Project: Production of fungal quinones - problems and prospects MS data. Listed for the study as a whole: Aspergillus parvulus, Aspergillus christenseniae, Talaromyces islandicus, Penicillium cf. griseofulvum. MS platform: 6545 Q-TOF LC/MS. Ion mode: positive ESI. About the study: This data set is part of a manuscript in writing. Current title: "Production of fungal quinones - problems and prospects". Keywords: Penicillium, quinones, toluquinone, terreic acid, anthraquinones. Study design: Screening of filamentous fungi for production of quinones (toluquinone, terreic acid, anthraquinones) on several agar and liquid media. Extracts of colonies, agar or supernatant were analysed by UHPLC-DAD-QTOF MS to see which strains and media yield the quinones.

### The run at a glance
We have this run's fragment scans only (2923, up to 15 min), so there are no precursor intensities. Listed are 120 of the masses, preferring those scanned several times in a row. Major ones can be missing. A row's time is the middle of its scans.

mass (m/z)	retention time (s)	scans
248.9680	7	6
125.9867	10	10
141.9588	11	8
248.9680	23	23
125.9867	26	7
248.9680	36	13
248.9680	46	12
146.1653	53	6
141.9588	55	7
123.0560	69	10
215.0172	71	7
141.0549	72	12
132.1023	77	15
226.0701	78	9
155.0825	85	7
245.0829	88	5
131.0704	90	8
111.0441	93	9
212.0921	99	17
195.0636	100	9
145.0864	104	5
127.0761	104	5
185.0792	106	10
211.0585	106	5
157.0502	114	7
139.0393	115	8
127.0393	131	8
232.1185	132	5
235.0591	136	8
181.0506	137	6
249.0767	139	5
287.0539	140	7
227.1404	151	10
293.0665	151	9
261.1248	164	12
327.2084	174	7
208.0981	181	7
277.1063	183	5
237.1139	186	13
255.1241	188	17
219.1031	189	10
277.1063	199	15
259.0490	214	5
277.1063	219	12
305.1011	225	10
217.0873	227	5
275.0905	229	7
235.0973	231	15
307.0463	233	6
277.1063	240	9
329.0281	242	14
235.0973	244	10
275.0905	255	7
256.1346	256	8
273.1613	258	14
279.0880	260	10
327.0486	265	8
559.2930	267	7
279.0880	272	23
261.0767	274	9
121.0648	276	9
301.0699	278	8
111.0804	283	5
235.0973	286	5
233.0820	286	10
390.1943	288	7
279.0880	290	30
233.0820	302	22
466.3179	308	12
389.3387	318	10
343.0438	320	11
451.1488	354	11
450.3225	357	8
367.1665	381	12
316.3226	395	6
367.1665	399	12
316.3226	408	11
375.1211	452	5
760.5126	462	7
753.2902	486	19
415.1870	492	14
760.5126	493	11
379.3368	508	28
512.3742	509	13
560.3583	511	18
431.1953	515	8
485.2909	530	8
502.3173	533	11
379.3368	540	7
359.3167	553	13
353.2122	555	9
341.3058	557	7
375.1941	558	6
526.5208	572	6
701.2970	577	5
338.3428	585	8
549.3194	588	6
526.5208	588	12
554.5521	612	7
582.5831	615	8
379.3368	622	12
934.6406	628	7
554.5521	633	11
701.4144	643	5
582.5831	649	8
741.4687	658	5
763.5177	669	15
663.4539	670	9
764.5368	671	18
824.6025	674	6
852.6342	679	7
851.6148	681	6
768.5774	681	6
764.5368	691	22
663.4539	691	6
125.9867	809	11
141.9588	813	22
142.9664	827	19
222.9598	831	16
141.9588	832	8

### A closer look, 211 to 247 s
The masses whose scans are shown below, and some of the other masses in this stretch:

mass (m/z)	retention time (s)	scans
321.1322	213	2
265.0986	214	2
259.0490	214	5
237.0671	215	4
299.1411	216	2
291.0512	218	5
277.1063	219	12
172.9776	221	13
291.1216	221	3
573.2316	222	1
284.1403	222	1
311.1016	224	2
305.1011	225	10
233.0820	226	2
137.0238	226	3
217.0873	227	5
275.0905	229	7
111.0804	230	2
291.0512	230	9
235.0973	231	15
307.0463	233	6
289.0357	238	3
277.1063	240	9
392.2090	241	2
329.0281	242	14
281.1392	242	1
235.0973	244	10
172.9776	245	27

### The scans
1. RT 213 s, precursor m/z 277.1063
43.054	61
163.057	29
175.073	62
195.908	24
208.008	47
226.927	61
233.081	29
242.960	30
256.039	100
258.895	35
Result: By mass alone: 43.054 C3H7+.

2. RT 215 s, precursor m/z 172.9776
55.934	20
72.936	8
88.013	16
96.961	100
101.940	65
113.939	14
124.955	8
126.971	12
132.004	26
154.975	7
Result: Likely inorganic or metal-containing ion. (p = 0.80)

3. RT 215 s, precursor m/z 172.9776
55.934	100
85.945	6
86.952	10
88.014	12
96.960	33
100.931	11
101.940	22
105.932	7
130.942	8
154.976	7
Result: Likely inorganic or metal-containing ion. (p = 0.80)

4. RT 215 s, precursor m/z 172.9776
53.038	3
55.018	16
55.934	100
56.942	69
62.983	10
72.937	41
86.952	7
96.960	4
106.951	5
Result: Likely inorganic or metal-containing ion. (p = 0.80)

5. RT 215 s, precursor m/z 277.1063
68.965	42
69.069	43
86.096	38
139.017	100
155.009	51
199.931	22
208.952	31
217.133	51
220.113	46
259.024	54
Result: By mass alone: 86.096 C5H12N+, 69.069 C5H9+. Possible markers: 86.096 (leucine or isoleucine immonium).

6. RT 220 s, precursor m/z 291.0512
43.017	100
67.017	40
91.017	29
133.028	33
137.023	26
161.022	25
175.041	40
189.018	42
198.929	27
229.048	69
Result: C14H11O7+; most likely C14H10O7 as [M+H]+. No structure assigned. (p = 0.95).
Annotated peaks:
  43.017 C2H3O+
  67.017 C4H3O+
  133.028 C8H5O2+
  137.023 C7H5O3+
  161.022 C9H5O3+
  229.048 C13H9O4+

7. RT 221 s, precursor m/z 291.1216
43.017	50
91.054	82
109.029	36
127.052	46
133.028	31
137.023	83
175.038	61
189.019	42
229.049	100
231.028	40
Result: Best ion formula, uncertain: C14H20NaO5+. (p = 0.53).
Annotated peaks:
  43.017 C2H3O+
  91.054 C7H7+
  109.029 C6H5O2+
  133.028 C8H5O2+
  137.023 C7H5O3+

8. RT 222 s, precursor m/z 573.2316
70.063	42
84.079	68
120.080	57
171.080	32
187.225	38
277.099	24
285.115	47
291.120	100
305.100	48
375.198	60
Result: By mass alone: 120.080 C8H10N+. Possible markers: 120.080 (phenylalanine immonium).

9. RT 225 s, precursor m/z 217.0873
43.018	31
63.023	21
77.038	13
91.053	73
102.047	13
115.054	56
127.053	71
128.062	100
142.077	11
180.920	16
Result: Ion formula C13H13O3+; adduct and structure open. (p = 1.00).
Annotated peaks:
  43.018 C2H3O+
  63.023 C5H3+
  77.038 C6H5+
  91.053 C7H7+
  102.047 C8H6+•
  115.054 C9H7+
  127.053 C10H7+
  128.062 C10H8+•
  142.077 C11H10+•

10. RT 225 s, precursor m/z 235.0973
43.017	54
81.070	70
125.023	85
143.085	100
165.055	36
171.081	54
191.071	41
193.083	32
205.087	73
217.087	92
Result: C13H15O4+; most likely C13H14O4 as [M+H]+. No structure assigned. (p = 0.91).
Annotated peaks:
  43.017 C2H3O+
  81.070 C6H9+
  125.023 C6H5O3+
  143.085 C11H11+
  165.055 C9H9O3+
  171.081 C12H11O+

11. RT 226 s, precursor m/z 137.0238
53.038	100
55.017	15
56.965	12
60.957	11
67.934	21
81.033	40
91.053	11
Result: Ion formula C7H5O3+; adduct and structure open. (p = 1.00).
Annotated peaks:
  53.038 C4H5+
  55.017 C3H3O+
  81.033 C5H5O+
Structure candidates for C7H4O3 [M+H]+, most likely first:
  2,5-dihydroxybicyclo[4.1.0]hepta-1,3,5-trien-7-one, O=c1c2c(O)ccc(O)c12 7%
  furo[2,3-b]pyran-6-one, O=c1ccc2ccoc2o1 5%
  O=c1ccoc2ccoc12 (in silico) 4%
  furo[3,4-b]pyran-4-one, O=c1ccoc2cocc12 3%
  something else 81%

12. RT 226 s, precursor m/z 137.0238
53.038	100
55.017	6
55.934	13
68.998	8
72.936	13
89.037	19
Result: Ion formula C7H5O3+; adduct and structure open. (p = 1.00).
Annotated peaks:
  53.038 C4H5+
  55.017 C3H3O+
  68.998 C3HO2+
Structure candidates for C7H4O3 [M+H]+, most likely first:
  2,5-dihydroxybicyclo[4.1.0]hepta-1,3,5-trien-7-one, O=c1c2c(O)ccc(O)c12 7%
  furo[2,3-b]pyran-6-one, O=c1ccc2ccoc2o1 5%
  O=c1ccoc2ccoc12 (in silico) 4%
  furo[3,4-b]pyran-4-one, O=c1ccoc2cocc12 3%
  something else 81%

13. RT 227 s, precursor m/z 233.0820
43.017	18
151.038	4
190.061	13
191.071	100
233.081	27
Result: C13H13O4+; most likely C13H12O4 as [M+H]+. No structure assigned. (p = 0.97). Likely class: Benzopyrans.
Annotated peaks:
  43.017 C2H3O+
  151.038 C8H7O3+
  190.061 C11H10O3+•
  191.071 C11H11O3+
  233.081 precursor
Structure candidates for C13H12O4 [M+H]+, most likely first:
  Aloesone, CC(=O)Cc1cc(=O)c2c(C)cc(O)cc2o1 22%
  2-acetonyl-5-hydroxy-7-methyl chromone, CC(=O)Cc1cc(=O)c2c(O)cc(C)cc2o1 6%
  something else 72%

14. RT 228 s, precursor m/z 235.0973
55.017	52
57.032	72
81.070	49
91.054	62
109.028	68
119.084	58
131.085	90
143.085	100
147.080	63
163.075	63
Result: Ion formula C13H15O4+; adduct and structure open. (p = 1.00).
Annotated peaks:
  55.017 C3H3O+
  57.032 C3H5O+
  81.070 C6H9+
  91.054 C7H7+
  109.028 C6H5O2+
  119.084 C9H11+
  131.085 C10H11+
  143.085 C11H11+
  147.080 C10H11O+
  163.075 C10H11O2+

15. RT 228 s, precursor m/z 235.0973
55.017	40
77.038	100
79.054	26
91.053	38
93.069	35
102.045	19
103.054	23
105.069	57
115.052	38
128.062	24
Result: Ion formula C13H15O4+; adduct and structure open. (p = 1.00).
Annotated peaks:
  55.017 C3H3O+
  77.038 C6H5+
  79.054 C6H7+
  91.053 C7H7+
  93.069 C7H9+
  102.045 C8H6+•
  103.054 C8H7+
  105.069 C8H9+
  128.062 C10H8+•

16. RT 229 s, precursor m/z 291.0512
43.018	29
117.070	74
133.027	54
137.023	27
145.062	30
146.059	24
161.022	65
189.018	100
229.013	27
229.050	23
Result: Best ion formula, uncertain: C14H11O7+. (p = 0.88).
Annotated peaks:
  43.018 C2H3O+
  133.027 C8H5O2+
  137.023 C7H5O3+
  161.022 C9H5O3+
  229.050 C13H9O4+

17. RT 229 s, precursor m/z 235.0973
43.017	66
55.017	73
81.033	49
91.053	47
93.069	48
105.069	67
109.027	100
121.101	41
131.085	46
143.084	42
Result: Ion formula C13H15O4+; adduct and structure open. (p = 1.00).
Annotated peaks:
  43.017 C2H3O+
  55.017 C3H3O+
  81.033 C5H5O+
  91.053 C7H7+
  93.069 C7H9+
  105.069 C8H9+
  109.027 C6H5O2+
  121.101 C9H13+
  131.085 C10H11+
  143.084 C11H11+

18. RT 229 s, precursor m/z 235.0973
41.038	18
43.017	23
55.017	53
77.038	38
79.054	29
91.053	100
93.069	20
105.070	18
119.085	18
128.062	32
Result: C13H15O4+; most likely C13H14O4 as [M+H]+. No structure assigned. (p = 0.92).
Annotated peaks:
  41.038 C3H5+
  43.017 C2H3O+
  55.017 C3H3O+
  77.038 C6H5+
  79.054 C6H7+
  91.053 C7H7+
  93.069 C7H9+
  105.070 C8H9+
  119.085 C9H11+
  128.062 C10H8+•
Structure candidates for C13H14O4 [M+H]+, most likely first:
  O=C(CO)C1=COC=C(CC2=CC=CCC2)O1 10%
  something else 90%

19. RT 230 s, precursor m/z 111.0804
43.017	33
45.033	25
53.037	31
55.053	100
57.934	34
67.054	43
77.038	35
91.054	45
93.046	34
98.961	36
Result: Best ion formula, uncertain: C7H11O+. (p = 0.83).
Annotated peaks:
  43.017 C2H3O+
  45.033 C2H5O+
  53.037 C4H5+
  55.053 C4H7+
  67.054 C5H7+
  77.038 C6H5+

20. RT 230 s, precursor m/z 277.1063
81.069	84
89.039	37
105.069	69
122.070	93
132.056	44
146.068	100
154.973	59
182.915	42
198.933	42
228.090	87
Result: By mass alone: 105.069 C8H9+, 89.039 C7H5+, 81.069 C6H9+.

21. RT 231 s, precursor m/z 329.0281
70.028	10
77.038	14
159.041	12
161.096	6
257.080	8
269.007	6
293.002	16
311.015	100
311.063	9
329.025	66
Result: Best ion formula, uncertain: C14H10NaO8+. (p = 0.74).
Annotated peaks:
  77.038 C6H5+
  311.015 C14H8NaO7+
  329.025 precursor

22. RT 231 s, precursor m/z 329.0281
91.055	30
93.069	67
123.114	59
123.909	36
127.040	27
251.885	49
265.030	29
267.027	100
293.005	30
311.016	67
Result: Best ion formula, uncertain: C14H10NaO8+.

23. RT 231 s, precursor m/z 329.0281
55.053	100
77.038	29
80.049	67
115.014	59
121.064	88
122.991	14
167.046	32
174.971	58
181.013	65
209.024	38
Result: Best ion formula, uncertain: C14H10NaO8+. This scan alone may not settle the call.

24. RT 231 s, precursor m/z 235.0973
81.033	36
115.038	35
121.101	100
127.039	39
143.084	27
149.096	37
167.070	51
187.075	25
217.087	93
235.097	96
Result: C13H15O4+; most likely C13H14O4 as [M+H]+. No structure assigned. (p = 0.89).
Annotated peaks:
  81.033 C5H5O+
  115.038 C5H7O3+
  121.101 C9H13+
  127.039 C6H7O3+
  149.096 C10H13O+
  167.070 C9H11O3+
  187.075 C12H11O2+
  235.097 precursor
Structure candidates for C13H14O4 [M+H]+, most likely first:
  CC1OC(=O)C2=C1OC1C=CCC(C)(C1)C2=O 14%
  something else 86%

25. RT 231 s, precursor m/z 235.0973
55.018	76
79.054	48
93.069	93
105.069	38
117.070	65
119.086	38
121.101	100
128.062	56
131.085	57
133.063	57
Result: Ion formula C13H15O4+; adduct and structure open. (p = 1.00).
Annotated peaks:
  55.018 C3H3O+
  79.054 C6H7+
  93.069 C7H9+
  105.069 C8H9+
  117.070 C9H9+
  119.086 C9H11+
  121.101 C9H13+
  128.062 C10H8+•
  131.085 C10H11+

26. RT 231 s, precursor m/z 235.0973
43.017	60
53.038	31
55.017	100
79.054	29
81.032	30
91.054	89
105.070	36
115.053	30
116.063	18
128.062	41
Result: Ion formula C13H15O4+; adduct and structure open. (p = 1.00).
Annotated peaks:
  43.017 C2H3O+
  53.038 C4H5+
  55.017 C3H3O+
  79.054 C6H7+
  81.032 C5H5O+
  91.054 C7H7+
  105.070 C8H9+
  116.063 C9H8+•
  128.062 C10H8+•

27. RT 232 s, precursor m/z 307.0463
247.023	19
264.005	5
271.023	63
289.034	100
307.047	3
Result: C14H11O8+; most likely C14H10O8 as [M+H]+. No structure assigned. (p = 0.72).
Annotated peaks:
  247.023 C12H7O6+
  289.034 C14H9O7+
  307.047 precursor

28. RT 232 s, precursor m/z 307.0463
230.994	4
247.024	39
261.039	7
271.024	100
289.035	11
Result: C14H11O8+; most likely C14H10O8 as [M+H]+. No structure assigned. (p = 0.71).
Annotated peaks:
  247.024 C12H7O6+
  261.039 C13H9O6+

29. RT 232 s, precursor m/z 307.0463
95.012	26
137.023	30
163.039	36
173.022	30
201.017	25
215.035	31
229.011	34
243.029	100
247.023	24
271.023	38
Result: C14H11O8+; most likely C14H10O8 as [M+H]+. No structure assigned. (p = 0.91).
Annotated peaks:
  95.012 C5H3O2+
  137.023 C7H5O3+
  163.039 C9H7O3+
  243.029 C13H7O5+
  247.023 C12H7O6+
Structure candidates for C14H10O8 [M+H]+, most likely first:
  CC(=O)C=C(O)c1coc2cc(O)c(O)c(C(=O)O)c2c1=O 17%
  something else 83%

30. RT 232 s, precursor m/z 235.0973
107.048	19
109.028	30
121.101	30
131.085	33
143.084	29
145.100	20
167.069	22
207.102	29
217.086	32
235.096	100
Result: C13H15O4+; most likely C13H14O4 as [M+H]+. No structure assigned. (p = 0.86).
Annotated peaks:
  107.048 C7H7O+
  109.028 C6H5O2+
  121.101 C9H13+
  131.085 C10H11+
  143.084 C11H11+
  145.100 C11H13+
  167.069 C9H11O3+
  217.086 C13H13O3+
  235.096 precursor
Structure candidates for C13H14O4 [M+H]+, most likely first:
  CC1OC(=O)C2=C1OC1C=CCC(C)(C1)C2=O 13%
  something else 87%

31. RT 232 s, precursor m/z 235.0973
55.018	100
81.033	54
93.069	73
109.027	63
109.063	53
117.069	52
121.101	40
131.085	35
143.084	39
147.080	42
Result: Ion formula C13H15O4+; adduct and structure open. (p = 0.99).
Annotated peaks:
  55.018 C3H3O+
  81.033 C5H5O+
  93.069 C7H9+
  109.027 C6H5O2+
  117.069 C9H9+
  121.101 C9H13+
  131.085 C10H11+
  143.084 C11H11+
  147.080 C10H11O+

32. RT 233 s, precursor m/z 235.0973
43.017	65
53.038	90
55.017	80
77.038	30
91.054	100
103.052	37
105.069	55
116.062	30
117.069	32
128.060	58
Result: C13H15O4+; most likely C13H14O4 as [M+H]+. No structure assigned. (p = 0.89).
Annotated peaks:
  43.017 C2H3O+
  53.038 C4H5+
  55.017 C3H3O+
  77.038 C6H5+
  91.054 C7H7+
  105.069 C8H9+
  116.062 C9H8+•
  117.069 C9H9+
Structure candidates for C13H14O4 [M+H]+, most likely first:
  O=C(CO)C1=COC=C(CC2=CC=CCC2)O1 10%
  something else 90%

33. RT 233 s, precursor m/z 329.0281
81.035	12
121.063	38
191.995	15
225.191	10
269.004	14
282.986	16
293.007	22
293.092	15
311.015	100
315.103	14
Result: Best ion formula, uncertain: C14H10NaO8+.

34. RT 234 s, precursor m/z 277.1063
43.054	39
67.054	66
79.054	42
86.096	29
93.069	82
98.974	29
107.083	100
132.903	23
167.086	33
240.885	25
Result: By mass alone: 167.086 C13H11+, 93.069 C7H9+, 86.096 C5H12N+, 79.054 C6H7+, 67.054 C5H7+, 43.054 C3H7+. Possible markers: 86.096 (leucine or isoleucine immonium).

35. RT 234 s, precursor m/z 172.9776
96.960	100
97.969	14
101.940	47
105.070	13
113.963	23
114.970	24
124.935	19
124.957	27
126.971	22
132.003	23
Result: Likely inorganic or metal-containing ion. (p = 0.80)

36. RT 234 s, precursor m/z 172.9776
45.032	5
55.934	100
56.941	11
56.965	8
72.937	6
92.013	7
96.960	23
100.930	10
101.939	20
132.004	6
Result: Likely inorganic or metal-containing ion. (p = 0.80)

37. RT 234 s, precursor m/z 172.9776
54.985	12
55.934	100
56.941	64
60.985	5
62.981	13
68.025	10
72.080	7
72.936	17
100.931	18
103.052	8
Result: Likely inorganic or metal-containing ion. (p = 0.80)

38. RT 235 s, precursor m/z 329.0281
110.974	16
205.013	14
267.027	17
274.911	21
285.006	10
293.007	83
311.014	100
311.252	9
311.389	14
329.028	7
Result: Best ion formula, uncertain: C14H10NaO8+.

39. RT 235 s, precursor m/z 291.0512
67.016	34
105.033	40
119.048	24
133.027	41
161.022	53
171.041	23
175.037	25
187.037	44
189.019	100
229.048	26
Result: Best ion formula, uncertain: C14H11O7+. (p = 0.87).
Annotated peaks:
  105.033 C7H5O+
  119.048 C8H7O+
  133.027 C8H5O2+
  161.022 C9H5O3+
  175.037 C10H7O3+
  187.037 C11H7O3+
  229.048 C13H9O4+
Structure candidates for C14H10O7 [M+H]+, most likely first:
  COC(=O)c1c(O)c(O)cc2c1oc1cc(C)oc(=O)c12 12%
  O=C(O)CC1Oc2c(occc2=O)-c2c1ccc(O)c2O 11%
  something else 77%

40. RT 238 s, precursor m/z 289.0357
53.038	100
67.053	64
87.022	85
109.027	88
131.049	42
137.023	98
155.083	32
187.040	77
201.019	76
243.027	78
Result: C14H9O7+; most likely C14H8O7 as [M+H]+. No structure assigned.

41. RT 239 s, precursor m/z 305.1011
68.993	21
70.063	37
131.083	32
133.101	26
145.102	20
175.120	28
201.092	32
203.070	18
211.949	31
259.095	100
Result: By mass alone: 133.101 C10H13+.

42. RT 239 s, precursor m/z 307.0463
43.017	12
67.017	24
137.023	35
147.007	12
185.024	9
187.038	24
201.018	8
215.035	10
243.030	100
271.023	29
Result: C14H11O8+; most likely C14H10O8 as [M+H]+. No structure assigned. (p = 0.92).
Annotated peaks:
  67.017 C4H3O+
  137.023 C7H5O3+
  187.038 C11H7O3+
Structure candidates for C14H10O8 [M+H]+, most likely first:
  CC(=O)C=C(O)c1coc2cc(O)c(O)c(C(=O)O)c2c1=O 18%
  something else 82%

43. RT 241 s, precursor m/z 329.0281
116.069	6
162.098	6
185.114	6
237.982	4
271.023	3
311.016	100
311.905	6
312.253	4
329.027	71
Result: Best ion formula, uncertain: C14H10NaO8+. This scan alone may not settle the call. (p = 0.82).
Annotated peaks:
  311.016 C14H8NaO7+
  329.027 precursor

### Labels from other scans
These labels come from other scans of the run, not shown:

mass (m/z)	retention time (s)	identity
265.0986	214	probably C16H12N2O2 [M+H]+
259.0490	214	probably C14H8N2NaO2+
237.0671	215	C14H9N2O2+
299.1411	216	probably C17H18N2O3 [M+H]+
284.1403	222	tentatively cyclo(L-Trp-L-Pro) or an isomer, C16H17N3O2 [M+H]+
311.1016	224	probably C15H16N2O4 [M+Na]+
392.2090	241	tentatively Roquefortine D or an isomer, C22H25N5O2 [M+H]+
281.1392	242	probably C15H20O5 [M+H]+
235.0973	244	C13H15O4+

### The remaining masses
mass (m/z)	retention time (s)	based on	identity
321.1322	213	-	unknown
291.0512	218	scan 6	probably C14H10O7 [M+H]+
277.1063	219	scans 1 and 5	unknown
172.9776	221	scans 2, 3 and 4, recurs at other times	probably an inorganic or metal-containing ion (perhaps background, or a peak's tail)
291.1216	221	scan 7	tentatively C14H20NaO5+
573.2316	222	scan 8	unknown
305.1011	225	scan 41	unknown
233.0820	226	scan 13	probably C13H12O4 [M+H]+
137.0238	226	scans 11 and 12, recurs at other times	C7H5O3+ (perhaps background, or a peak's tail)
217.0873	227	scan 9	C13H13O3+
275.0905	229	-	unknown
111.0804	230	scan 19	tentatively C7H11O+
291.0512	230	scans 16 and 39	tentatively C14H11O7+
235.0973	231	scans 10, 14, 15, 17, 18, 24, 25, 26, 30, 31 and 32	probably C13H14O4 [M+H]+
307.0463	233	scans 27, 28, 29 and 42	probably C14H10O8 [M+H]+
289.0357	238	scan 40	probably C14H8O7 [M+H]+
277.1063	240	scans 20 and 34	unknown
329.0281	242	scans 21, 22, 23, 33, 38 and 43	tentatively C14H10NaO8+
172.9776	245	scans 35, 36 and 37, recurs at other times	probably an inorganic or metal-containing ion (perhaps background, or a peak's tail)